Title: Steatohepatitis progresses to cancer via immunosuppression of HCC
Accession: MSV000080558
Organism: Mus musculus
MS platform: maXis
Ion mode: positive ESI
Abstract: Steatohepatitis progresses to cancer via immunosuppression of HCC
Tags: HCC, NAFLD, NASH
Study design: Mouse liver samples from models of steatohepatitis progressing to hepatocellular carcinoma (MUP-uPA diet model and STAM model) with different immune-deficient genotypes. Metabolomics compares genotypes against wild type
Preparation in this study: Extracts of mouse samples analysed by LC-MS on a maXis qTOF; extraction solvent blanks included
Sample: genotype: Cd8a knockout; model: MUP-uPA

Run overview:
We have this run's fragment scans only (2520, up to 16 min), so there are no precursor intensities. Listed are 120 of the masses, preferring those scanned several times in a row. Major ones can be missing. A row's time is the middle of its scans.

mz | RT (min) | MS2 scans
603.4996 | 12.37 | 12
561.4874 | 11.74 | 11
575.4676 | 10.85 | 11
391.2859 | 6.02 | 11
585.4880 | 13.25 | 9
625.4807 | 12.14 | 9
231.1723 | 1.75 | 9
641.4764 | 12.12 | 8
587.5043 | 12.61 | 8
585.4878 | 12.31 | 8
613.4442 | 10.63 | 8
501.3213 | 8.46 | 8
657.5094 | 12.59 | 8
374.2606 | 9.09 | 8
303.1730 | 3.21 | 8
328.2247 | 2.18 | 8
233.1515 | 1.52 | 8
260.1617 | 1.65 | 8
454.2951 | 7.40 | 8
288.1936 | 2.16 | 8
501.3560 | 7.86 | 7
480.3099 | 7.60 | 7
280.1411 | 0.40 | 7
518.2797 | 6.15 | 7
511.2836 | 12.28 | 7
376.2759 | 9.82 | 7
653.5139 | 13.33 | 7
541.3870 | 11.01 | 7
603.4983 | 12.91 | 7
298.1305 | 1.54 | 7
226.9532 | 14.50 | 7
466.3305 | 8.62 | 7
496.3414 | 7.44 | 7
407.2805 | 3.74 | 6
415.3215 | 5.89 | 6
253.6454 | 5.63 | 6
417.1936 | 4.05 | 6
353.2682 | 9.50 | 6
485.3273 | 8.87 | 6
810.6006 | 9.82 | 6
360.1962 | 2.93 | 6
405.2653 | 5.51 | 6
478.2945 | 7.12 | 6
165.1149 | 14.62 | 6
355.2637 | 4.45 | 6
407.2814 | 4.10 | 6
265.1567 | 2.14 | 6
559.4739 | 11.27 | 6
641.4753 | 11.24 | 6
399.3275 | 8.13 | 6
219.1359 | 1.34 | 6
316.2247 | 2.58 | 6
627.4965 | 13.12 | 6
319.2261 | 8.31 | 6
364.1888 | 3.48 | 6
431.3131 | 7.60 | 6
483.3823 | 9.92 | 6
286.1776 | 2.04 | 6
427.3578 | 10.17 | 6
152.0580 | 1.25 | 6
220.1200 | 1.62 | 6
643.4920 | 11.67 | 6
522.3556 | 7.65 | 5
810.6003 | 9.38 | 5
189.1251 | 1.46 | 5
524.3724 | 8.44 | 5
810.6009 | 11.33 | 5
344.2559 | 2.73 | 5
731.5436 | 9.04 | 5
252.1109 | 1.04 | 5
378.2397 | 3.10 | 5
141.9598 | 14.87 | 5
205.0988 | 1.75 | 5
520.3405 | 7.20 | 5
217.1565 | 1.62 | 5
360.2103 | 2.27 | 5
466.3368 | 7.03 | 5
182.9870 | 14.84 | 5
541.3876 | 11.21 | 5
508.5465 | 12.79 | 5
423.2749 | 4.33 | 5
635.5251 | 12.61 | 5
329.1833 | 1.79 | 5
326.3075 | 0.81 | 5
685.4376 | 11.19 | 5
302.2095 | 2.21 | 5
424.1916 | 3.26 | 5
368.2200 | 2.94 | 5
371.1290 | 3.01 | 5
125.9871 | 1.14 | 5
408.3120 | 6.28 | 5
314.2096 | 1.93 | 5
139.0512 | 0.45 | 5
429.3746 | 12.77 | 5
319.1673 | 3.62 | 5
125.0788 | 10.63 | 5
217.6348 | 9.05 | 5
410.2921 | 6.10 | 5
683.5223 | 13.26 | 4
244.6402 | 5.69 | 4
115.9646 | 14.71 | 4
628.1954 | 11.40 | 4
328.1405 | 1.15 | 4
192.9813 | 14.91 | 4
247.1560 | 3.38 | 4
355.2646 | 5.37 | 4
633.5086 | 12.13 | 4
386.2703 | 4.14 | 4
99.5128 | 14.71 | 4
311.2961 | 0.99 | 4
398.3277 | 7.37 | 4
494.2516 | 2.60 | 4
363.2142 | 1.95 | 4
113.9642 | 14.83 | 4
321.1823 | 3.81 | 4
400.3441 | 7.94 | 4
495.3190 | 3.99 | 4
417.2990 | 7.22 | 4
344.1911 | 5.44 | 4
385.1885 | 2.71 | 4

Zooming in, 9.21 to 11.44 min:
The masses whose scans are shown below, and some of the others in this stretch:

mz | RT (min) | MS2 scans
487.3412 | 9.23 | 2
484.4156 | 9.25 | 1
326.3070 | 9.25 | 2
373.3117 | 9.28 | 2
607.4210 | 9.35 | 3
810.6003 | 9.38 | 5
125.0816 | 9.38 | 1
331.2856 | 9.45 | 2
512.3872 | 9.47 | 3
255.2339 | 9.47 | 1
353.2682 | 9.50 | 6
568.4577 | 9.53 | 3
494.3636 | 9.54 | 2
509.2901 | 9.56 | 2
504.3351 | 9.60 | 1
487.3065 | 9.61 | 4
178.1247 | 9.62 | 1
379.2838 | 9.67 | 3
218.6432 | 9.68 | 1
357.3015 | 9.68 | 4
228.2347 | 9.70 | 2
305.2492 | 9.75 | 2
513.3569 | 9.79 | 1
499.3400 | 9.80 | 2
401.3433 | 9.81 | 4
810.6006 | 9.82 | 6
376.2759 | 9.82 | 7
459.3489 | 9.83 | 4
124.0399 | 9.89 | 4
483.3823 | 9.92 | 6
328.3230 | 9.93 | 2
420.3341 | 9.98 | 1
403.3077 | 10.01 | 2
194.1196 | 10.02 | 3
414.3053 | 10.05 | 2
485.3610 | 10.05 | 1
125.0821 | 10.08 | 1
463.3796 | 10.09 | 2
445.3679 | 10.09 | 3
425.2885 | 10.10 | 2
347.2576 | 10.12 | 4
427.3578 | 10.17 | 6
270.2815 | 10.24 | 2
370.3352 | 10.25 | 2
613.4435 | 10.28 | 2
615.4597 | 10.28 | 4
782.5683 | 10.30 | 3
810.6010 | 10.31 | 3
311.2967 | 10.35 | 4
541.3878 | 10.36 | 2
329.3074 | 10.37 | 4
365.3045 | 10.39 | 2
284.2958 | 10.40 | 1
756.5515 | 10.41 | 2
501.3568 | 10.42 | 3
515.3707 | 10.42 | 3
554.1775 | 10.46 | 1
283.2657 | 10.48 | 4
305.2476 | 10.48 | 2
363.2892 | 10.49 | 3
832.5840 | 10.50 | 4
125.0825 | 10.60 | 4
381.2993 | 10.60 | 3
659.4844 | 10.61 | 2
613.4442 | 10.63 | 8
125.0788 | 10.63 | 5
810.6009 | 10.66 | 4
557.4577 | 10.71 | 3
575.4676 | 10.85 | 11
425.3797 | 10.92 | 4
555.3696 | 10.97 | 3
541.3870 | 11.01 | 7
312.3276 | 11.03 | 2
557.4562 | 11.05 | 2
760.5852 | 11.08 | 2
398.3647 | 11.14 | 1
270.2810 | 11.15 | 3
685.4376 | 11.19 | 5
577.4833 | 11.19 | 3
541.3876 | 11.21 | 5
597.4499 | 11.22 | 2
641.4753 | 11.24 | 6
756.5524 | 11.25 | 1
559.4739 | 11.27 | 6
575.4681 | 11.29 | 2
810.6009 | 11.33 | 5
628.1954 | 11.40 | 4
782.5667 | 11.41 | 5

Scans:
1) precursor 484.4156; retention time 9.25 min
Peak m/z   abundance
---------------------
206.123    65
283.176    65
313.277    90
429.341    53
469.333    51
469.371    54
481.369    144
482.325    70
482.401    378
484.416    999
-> Formula: undetermined. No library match.

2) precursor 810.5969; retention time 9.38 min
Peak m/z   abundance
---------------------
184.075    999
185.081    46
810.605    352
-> Likely the lipid PC 38:4 (C46H84NO8P, [M+H]+). (p = 0.75)

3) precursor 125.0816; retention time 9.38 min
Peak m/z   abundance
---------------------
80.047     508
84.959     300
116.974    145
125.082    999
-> Tentative composition C5H9N4+. A better scan would help confirm this.

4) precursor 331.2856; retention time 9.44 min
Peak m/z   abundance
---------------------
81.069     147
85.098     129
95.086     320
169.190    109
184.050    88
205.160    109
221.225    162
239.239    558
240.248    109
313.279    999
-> The ion is C19H39O4+.

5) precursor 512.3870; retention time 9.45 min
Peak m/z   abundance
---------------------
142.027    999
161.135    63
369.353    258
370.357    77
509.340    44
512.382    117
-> Ion C29H55NO4P+, likely [M+H]+ of C29H54NO4P; structure open. (p = 0.77).
Chance of each structure for C29H54NO4P [M+H]+: CC(C)CCCC(C)C1CCC2C3CCC4CC(OP(=O)(O)OCCN)CCC4(C)C3CCC12C (in silico): 0.16 | something else: 0.84
Peaks: 512.382 C29H55NO4P+ precursor | 369.353 C27H45+ | 161.135 C12H17+ | 142.027 C2H9NO4P+

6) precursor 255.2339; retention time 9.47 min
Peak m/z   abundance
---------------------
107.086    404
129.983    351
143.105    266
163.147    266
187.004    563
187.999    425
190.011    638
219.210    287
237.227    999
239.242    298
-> Ion C16H31O2+, likely [M+H]+ of C16H30O2; structure open. Much of the strong signal is not assigned to this ion.

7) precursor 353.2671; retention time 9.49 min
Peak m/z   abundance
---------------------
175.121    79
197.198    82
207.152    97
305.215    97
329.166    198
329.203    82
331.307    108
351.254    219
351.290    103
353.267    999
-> Tentative composition C21H37O4+. A better scan would help confirm this.

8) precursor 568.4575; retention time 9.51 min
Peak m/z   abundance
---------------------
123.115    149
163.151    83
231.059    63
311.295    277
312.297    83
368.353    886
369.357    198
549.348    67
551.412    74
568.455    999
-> Tentative composition C33H62NO6+. A better scan would help confirm this. (p = 0.71).
Peaks: 568.455 C33H62NO6+ precursor | 368.353 C23H46NO2+ | 311.295 C20H39O2+

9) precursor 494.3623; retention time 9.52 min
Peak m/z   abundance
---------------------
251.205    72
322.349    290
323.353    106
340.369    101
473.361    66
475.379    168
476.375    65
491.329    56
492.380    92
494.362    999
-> The ion is C25H53NO6P+. A better scan would help confirm this.

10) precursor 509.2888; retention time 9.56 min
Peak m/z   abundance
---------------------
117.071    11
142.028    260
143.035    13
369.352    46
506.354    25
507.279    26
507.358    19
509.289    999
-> Tentative composition C29H42NaO6+. A better scan would help confirm this. (p = 0.76).
Peaks: 509.289 C29H42NaO6+ precursor | 143.035 C6H7O4+ | 117.071 C9H9+

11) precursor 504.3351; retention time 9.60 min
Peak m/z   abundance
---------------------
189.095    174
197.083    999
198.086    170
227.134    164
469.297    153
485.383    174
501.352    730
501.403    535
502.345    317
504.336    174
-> Tentative composition C29H46NO6+. This ion alone may not settle the call.

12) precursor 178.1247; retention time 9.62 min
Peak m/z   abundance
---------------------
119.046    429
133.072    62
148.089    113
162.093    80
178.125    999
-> The ion is C11H16NO+. A better scan would help confirm this.

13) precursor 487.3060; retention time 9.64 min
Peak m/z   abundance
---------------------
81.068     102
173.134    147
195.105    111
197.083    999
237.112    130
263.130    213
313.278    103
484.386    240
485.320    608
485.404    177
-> Tentative composition C29H43O6+. (p = 0.59).
Peaks: 313.278 C19H37O3+ | 263.130 C15H19O4+ | 237.112 C13H17O4+ | 197.083 C10H13O4+ | 173.134 C13H17+ | 81.068 C6H9+

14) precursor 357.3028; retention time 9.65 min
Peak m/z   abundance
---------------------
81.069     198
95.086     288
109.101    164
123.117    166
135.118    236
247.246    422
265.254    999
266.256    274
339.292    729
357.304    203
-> Level 3: C21H40O4 | [M+H]+ | MG 18:1 or isomer. Double-bond position and branching are not determined. (monoacylglycerol).
Peaks: 357.304 C21H41O4+ precursor | 339.292 C21H39O3+ | 265.254 C18H33O+ | 247.246 C18H31+ | 135.118 C10H15+ | 123.117 C9H15+ | 109.101 C8H13+ | 95.086 C7H11+ | 81.069 C6H9+

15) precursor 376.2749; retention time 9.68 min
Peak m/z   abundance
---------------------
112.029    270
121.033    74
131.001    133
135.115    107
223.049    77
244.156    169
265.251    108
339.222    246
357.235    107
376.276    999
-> Formula: undetermined. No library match.

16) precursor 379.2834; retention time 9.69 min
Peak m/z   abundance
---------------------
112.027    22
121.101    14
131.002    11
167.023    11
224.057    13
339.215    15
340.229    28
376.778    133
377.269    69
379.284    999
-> Elutes with scan 14, and the two masses fit one molecule, C21H40O4, as [M+H]+ there and [M+Na]+ here. The ion is then C21H40NaO4+.

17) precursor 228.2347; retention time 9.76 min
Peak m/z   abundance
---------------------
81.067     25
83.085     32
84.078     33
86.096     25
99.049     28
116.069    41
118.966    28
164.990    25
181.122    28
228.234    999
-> Tentative composition C14H30NO+. A better scan would help confirm this.

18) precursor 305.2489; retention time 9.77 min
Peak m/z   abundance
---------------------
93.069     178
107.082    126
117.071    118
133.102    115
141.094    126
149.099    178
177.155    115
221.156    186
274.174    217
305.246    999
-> The ion is C20H33O2+. (p = 0.96).
Peaks: 305.246 C20H33O2+ precursor | 221.156 C14H21O2+ | 149.099 C10H13O+ | 133.102 C10H13+ | 117.071 C9H9+ | 93.069 C7H9+

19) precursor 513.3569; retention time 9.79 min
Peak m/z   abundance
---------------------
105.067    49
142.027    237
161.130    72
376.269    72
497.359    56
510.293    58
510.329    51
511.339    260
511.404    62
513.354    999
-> Tentative composition C30H50NaO5+. A better scan would help confirm this.

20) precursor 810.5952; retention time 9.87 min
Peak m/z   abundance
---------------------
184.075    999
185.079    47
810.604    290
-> Likely the lipid PC 38:4 (C46H84NO8P, [M+H]+). (p = 0.75)

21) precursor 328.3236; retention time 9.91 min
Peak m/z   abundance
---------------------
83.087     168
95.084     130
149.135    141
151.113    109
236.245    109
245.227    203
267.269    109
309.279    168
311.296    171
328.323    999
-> Tentative composition C20H42NO2+.

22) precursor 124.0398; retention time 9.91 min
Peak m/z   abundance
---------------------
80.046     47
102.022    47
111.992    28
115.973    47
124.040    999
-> Tentative composition C6H6NO2+.

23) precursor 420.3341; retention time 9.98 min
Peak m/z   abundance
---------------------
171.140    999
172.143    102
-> Tentatively Triethylene glycol bis(2-ethylhexanoate), CCCCC(CC)C(=O)OCCOCCOCCOC(=O)C(CC)CCCC or a related isomer (C22H42O6, [M+NH4]+). A better scan would help confirm this. (p = 0.69).
Chance of each structure for C22H42O6 [M+NH4]+: Triethylene glycol bis(2-ethylhexanoate), CCCCC(CC)C(=O)OCCOCCOCCOC(=O)C(CC)CCCC: 0.27 | something else: 0.73
Peaks: 171.140 C10H19O2+

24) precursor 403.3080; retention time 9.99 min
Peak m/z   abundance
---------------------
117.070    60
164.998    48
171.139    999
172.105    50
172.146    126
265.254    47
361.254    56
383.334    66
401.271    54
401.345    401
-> Comes out with scan 23, and together they fit one molecule, C22H42O6, as [M+NH4]+ there and [M+H]+ here. So this ion is probably C22H43O6+.
Chance of each structure for C22H42O6 [M+H]+: Triethylene glycol bis(2-ethylhexanoate), CCCCC(CC)C(=O)OCCOCCOCCOC(=O)C(CC)CCCC: 0.14 | something else: 0.86
Peaks: 265.254 C18H33O+ | 171.139 C10H19O2+ | 117.070 C9H9+

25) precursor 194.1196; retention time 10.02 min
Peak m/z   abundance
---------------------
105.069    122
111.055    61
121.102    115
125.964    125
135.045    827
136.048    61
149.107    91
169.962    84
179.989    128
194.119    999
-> The ion is C11H16NO2+. A better scan would help confirm this. (p = 0.96).
Peaks: 194.119 C11H16NO2+ precursor | 135.045 C8H7O2+ | 121.102 C9H13+ | 105.069 C8H9+

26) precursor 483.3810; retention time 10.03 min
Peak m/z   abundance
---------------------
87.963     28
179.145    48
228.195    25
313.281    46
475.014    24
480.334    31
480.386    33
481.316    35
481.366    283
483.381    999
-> Tentative composition C30H52NaO3+. A better scan would help confirm this.

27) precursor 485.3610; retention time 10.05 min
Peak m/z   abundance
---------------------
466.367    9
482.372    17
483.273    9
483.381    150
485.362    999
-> Tentative composition C29H50NaO4+. This ion alone may not settle the call.

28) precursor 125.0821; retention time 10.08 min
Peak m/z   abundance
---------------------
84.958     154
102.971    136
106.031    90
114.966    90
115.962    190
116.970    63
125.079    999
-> Reads as inorganic or metal-containing ion. A better scan would help confirm this. (p = 0.63)

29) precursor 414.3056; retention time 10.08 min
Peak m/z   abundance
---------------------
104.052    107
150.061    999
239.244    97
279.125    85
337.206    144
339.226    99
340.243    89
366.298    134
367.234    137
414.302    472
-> Likely the lipid FA 18:1 amide of methionine (C23H43NO3S, [M+H]+). (p = 0.75).
Peaks: 414.302 C23H44NO3S+ precursor | 366.298 C22H40NO3+ | 150.061 C5H12NO2S+ | 104.052 C4H10NS+

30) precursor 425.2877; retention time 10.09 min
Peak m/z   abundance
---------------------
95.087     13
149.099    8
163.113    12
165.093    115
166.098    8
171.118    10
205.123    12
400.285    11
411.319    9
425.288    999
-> Fragments with one fitting formula: 95.087 C7H11+. Formula: undetermined. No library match.

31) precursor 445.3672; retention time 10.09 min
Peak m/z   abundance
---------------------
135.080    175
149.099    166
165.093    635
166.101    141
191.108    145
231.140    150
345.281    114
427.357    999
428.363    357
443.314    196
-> Tentative composition C29H49O3+. (p = 0.59).
Peaks: 427.357 C29H47O2+ | 345.281 C23H37O2+ | 231.140 C15H19O2+ | 191.108 C12H15O2+ | 165.093 C10H13O2+ | 135.080 C9H11O+

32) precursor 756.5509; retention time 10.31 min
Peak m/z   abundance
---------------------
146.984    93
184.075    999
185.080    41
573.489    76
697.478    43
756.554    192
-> Formula: undetermined. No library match. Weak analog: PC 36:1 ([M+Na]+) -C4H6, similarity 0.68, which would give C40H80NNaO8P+.

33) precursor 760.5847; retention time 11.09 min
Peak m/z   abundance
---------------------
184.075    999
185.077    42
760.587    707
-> phosphatidylcholine; PC 34:1; C42H82NO8P; [M+H]+.

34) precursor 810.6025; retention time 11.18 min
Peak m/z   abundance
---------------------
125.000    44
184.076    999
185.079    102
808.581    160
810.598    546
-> [M+H]+ of PC 38:4, C46H84NO8P (rule-based lipid annotation).
Peaks: 810.598 C46H85NO8P+ precursor | 125.000 C2H6O4P+

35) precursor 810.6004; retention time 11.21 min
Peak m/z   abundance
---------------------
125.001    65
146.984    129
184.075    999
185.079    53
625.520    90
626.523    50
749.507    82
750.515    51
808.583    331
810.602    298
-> Ion C46H85NO8P+, likely [M+H]+ of C46H84NO8P; structure open. (p = 0.93). Likely class: Glycerophospholipids.
Peaks: 810.602 C46H85NO8P+ precursor | 146.984 C4H4O4P+ | 125.001 C2H6O4P+

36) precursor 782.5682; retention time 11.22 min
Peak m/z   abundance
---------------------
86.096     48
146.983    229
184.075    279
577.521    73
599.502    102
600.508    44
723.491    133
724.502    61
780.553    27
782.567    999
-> The ion is C42H82NNaO8P+. (p = 0.97). Likely class: Glycerophospholipids.
Peaks: 782.567 C42H82NNaO8P+ precursor | 723.491 C39H73NaO8P+ | 86.096 C5H12N+

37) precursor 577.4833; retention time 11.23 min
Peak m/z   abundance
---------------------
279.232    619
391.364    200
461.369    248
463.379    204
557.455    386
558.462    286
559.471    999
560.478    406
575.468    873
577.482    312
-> Tentative composition C36H65O5+. (p = 0.65).
Peaks: 577.482 C36H65O5+ precursor | 559.471 C36H63O4+ | 463.379 C29H51O4+ | 461.369 C29H49O4+ | 279.232 C18H31O2+

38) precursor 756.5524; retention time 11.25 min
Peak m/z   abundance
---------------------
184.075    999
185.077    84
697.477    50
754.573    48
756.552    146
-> A weak lead: PC 34:3, C42H78NO8P, [M+H]+. A better scan would help confirm this. (p = 0.60).
Peaks: 756.552 C42H79NO8P+ precursor | 697.477 C39H70O8P+

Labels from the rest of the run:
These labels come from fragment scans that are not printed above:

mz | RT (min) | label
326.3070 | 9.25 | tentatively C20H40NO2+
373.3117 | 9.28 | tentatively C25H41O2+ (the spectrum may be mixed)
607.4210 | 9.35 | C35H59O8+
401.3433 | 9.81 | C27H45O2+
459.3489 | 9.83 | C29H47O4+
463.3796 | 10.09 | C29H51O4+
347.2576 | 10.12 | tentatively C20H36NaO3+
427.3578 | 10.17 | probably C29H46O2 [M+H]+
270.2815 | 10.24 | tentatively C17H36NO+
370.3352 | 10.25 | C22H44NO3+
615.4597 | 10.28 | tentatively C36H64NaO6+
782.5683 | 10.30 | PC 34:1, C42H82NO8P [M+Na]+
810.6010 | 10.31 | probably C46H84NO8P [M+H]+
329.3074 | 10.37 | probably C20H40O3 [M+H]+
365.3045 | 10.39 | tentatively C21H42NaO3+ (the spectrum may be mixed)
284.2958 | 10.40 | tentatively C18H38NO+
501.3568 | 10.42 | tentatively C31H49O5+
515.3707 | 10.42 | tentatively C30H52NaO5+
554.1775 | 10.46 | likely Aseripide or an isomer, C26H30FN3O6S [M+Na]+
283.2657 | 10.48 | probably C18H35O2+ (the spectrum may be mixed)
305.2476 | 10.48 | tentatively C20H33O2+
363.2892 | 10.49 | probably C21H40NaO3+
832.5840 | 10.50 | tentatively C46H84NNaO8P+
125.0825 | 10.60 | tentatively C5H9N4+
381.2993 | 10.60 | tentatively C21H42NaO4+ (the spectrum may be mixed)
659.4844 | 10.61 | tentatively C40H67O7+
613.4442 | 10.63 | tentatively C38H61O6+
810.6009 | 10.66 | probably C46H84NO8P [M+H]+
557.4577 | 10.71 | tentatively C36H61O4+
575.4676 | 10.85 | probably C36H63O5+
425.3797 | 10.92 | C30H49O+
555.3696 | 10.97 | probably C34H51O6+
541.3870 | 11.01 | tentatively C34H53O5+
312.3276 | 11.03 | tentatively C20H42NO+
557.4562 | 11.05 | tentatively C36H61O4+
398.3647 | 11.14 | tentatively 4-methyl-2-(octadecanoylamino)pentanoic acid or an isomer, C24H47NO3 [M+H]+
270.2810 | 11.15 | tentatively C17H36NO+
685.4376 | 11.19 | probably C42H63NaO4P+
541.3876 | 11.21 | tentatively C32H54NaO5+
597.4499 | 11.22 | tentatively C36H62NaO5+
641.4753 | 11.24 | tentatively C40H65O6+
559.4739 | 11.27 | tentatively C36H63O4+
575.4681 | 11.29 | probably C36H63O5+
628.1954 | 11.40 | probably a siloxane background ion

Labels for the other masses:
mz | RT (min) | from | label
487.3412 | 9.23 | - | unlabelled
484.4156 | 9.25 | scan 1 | unlabelled
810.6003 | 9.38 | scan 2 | likely PC 38:4, C46H84NO8P [M+H]+
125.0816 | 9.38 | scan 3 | tentatively C5H9N4+
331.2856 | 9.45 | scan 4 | probably C19H39O4+
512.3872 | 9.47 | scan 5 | probably C29H54NO4P [M+H]+
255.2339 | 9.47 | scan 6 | probably C16H30O2 [M+H]+ (the spectrum may be mixed)
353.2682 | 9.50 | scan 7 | tentatively C21H37O4+
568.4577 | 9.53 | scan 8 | tentatively C33H62NO6+
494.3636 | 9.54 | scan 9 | probably C25H53NO6P+
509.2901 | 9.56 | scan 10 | tentatively C29H42NaO6+
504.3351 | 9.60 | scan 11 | tentatively C29H46NO6+
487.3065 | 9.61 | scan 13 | tentatively C29H43O6+
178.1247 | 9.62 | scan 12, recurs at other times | probably C11H16NO+ (perhaps background, or a peak's tail)
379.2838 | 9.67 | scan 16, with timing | probably [M+Na]+ of the molecule that gives 357.3015 (tentatively MG 18:1 or an isomer)
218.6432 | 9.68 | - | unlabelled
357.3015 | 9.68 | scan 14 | tentatively MG 18:1 or an isomer, C21H40O4 [M+H]+
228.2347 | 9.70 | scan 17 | tentatively C14H30NO+
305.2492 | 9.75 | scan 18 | C20H33O2+
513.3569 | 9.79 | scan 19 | tentatively C30H50NaO5+
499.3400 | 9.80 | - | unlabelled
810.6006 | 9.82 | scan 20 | likely PC 38:4, C46H84NO8P [M+H]+
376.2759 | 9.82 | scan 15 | unlabelled
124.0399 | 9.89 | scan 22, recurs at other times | tentatively C6H6NO2+ (perhaps background, or a peak's tail)
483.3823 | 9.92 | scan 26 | tentatively C30H52NaO3+
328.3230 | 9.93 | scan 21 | tentatively C20H42NO2+
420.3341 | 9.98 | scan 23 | tentatively Triethylene glycol bis(2-ethylhexanoate) or an isomer, C22H42O6 [M+NH4]+, usually a lab contaminant
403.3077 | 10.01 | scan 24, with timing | probably [M+H]+ of the molecule that gives 420.3341 (tentatively Triethylene glycol bis(2-ethylhexanoate) or an isomer), usually a lab contaminant
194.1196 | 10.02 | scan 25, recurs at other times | probably C11H16NO2+ (perhaps background, or a peak's tail)
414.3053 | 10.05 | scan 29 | likely FA 18:1 amide of methionine, C23H43NO3S [M+H]+
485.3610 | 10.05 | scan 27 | tentatively C29H50NaO4+
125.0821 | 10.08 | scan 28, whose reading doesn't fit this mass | unlabelled
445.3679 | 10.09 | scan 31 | tentatively C29H49O3+
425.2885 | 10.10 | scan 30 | unlabelled
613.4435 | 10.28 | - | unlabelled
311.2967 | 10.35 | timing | probably [M+H-H2O]+ of the molecule that gives 329.3074 (C20H40O3)
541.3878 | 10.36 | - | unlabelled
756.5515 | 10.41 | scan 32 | unlabelled
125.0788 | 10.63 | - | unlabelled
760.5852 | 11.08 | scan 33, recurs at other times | PC 34:1, C42H82NO8P [M+H]+ (perhaps background, or a peak's tail)
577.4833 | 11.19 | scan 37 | tentatively C36H65O5+
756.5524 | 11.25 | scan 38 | tentatively PC 34:3, C42H78NO8P [M+H]+
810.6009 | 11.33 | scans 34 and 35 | PC 38:4, C46H84NO8P [M+H]+
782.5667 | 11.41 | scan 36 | C42H82NNaO8P+

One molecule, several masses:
- At 9.68 min, 2 masses probably come from one molecule, tentatively MG 18:1 or an isomer (C21H40O4): 357.3015 [M+H]+ and 379.2838 [M+Na]+.
- At 9.98 min, 2 masses probably come from one molecule, tentatively Triethylene glycol bis(2-ethylhexanoate) or an isomer (C22H42O6), usually a lab contaminant: 420.3341 [M+NH4]+ and 403.3077 [M+H]+.
- At 10.37 min, 2 masses probably come from one molecule, C20H40O3: 329.3074 [M+H]+ and 311.2967 [M+H-H2O]+.